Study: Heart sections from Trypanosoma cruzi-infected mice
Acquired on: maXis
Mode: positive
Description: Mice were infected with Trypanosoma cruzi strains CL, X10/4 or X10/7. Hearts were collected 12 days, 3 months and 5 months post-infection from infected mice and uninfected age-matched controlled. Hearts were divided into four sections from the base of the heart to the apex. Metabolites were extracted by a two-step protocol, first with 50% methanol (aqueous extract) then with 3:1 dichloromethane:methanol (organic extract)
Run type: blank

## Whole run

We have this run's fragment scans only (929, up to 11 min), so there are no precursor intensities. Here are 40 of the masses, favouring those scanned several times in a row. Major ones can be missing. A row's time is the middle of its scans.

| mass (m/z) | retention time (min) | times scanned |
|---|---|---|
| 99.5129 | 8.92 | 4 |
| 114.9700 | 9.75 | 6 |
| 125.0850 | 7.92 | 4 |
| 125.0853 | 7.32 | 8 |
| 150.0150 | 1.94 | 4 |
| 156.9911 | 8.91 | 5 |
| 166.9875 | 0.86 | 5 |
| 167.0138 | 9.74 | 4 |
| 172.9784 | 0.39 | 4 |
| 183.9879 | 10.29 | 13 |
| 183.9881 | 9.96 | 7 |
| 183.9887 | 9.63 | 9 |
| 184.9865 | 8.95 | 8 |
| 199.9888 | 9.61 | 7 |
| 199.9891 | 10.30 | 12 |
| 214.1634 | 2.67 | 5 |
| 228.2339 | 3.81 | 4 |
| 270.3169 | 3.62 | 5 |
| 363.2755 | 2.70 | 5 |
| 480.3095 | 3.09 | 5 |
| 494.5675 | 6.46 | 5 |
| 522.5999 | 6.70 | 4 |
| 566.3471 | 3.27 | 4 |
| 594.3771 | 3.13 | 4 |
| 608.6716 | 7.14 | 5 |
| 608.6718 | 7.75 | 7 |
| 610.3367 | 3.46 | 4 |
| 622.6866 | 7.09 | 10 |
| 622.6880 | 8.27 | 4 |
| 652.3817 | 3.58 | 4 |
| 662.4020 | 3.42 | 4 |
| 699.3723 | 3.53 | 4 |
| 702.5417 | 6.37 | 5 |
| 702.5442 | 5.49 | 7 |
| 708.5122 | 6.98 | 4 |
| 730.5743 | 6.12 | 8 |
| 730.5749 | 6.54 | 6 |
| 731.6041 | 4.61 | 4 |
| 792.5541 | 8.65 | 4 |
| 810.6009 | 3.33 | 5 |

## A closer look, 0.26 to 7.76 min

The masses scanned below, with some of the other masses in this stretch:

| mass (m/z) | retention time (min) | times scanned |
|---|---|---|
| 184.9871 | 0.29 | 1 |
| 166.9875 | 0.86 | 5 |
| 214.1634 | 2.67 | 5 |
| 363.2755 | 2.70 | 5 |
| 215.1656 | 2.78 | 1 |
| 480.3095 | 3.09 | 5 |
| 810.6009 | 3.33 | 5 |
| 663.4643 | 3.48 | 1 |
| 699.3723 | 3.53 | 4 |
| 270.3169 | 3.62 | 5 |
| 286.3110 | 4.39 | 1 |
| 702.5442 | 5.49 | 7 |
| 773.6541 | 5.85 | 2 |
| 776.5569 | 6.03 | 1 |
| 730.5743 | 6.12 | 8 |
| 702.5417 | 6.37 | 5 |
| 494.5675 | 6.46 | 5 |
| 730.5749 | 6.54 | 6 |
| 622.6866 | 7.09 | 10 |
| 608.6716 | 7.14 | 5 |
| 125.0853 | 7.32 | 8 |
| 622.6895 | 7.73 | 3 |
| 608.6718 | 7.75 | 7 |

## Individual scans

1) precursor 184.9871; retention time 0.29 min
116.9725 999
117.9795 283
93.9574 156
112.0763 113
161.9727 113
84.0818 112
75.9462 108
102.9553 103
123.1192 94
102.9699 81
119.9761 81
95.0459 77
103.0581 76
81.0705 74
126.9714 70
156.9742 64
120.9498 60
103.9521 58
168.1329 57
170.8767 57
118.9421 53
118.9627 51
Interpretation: Likely inorganic or metal-containing ion. A better scan would help confirm this.

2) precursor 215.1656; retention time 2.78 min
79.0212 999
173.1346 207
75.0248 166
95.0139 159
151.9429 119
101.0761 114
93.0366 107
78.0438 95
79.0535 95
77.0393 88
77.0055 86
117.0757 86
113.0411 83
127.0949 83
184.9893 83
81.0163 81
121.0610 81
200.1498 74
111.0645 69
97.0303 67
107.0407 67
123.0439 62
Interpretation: Unknown.

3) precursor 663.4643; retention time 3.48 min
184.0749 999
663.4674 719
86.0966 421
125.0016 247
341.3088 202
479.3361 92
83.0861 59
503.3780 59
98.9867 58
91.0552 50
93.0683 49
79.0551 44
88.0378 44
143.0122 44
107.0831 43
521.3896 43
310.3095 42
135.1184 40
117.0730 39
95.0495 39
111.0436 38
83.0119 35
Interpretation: Small ions: 86.0966 C5H12N+, 83.0861 C6H11+.

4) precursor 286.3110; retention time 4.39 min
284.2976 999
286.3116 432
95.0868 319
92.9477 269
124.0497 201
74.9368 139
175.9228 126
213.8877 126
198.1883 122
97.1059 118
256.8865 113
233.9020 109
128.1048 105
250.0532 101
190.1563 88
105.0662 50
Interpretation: Ion formula probably C18H40NO+.

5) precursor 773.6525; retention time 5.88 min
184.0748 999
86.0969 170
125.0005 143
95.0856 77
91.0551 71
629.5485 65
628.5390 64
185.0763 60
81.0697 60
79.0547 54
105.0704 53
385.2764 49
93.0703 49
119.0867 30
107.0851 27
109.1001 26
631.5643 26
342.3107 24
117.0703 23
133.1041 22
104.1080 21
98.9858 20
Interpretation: Lipid: SM 39:1;O2 (C44H89N2O6P, [M+H]+).
Fragment ions: m/z 79.0547 C6H7+; m/z 81.0697 C6H9+; m/z 86.0969 C5H12N+; m/z 91.0551 C7H7+; m/z 93.0703 C7H9+; m/z 95.0856 C7H11+; m/z 105.0704 C8H9+

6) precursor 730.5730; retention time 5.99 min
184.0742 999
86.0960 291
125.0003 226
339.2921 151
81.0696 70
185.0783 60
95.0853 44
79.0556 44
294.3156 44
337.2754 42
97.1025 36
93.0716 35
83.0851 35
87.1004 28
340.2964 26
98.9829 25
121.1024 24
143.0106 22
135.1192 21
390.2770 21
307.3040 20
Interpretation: Composition C41H81NO7P+; not identified further. Likely class: Glycerophospholipids.
Fragment ions: m/z 79.0556 C6H7+; m/z 81.0696 C6H9+; m/z 86.0960 C5H12N+; m/z 95.0853 C7H11+; m/z 294.3156 C20H40N+; m/z 337.2754 C21H37O3+; m/z 339.2921 C21H39O3+

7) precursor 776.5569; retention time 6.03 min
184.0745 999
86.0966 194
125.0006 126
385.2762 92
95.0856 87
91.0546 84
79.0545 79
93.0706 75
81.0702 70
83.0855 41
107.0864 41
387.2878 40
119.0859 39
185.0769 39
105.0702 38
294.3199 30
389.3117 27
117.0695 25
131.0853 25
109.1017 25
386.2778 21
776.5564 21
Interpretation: Composition C45H79NO7P+; not identified further.
Fragment ions: m/z 79.0545 C6H7+; m/z 81.0702 C6H9+; m/z 83.0855 C6H11+; m/z 86.0966 C5H12N+; m/z 91.0546 C7H7+; m/z 93.0706 C7H9+; m/z 95.0856 C7H11+; m/z 107.0864 C8H11+; m/z 385.2762 C25H37O3+; m/z 387.2878 C25H39O3+; m/z 776.5564 precursor

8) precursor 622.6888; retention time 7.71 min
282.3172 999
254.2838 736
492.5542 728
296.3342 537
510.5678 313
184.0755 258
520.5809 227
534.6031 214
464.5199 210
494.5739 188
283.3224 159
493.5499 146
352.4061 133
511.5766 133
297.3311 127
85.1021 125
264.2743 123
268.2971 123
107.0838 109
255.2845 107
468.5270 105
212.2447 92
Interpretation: Composition C42H88NO+; not identified further. A better scan would help confirm this.
Fragment ions: m/z 85.1021 C6H13+; m/z 254.2838 C17H36N+; m/z 282.3172 C19H40N+; m/z 296.3342 C20H42N+; m/z 464.5199 C32H66N+; m/z 492.5542 C34H70N+; m/z 520.5809 C36H74N+; m/z 534.6031 C37H76N+ (C5H12O lost)

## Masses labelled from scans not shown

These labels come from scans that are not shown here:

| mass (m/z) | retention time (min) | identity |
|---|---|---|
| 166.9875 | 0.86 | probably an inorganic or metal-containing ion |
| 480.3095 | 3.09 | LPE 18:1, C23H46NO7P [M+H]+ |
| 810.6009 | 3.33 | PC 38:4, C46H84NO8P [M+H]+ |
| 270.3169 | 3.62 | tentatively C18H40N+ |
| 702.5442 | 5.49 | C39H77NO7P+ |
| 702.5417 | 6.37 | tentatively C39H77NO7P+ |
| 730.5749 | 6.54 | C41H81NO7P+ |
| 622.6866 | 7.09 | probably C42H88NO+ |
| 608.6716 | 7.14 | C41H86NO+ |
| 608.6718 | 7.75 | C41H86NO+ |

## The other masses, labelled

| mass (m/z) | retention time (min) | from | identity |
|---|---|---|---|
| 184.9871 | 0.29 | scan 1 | probably an inorganic or metal-containing ion |
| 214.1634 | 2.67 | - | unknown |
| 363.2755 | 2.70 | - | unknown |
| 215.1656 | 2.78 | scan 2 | unknown |
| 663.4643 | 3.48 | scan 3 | unknown |
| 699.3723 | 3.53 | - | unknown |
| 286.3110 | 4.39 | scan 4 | tentatively C18H40NO+ |
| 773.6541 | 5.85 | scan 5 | SM 39:1;O2, C44H89N2O6P [M+H]+ |
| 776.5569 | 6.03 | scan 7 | C45H79NO7P+ |
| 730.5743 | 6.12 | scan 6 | C41H81NO7P+ |
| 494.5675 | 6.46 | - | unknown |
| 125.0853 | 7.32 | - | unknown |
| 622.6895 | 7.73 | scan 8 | probably C42H88NO+ |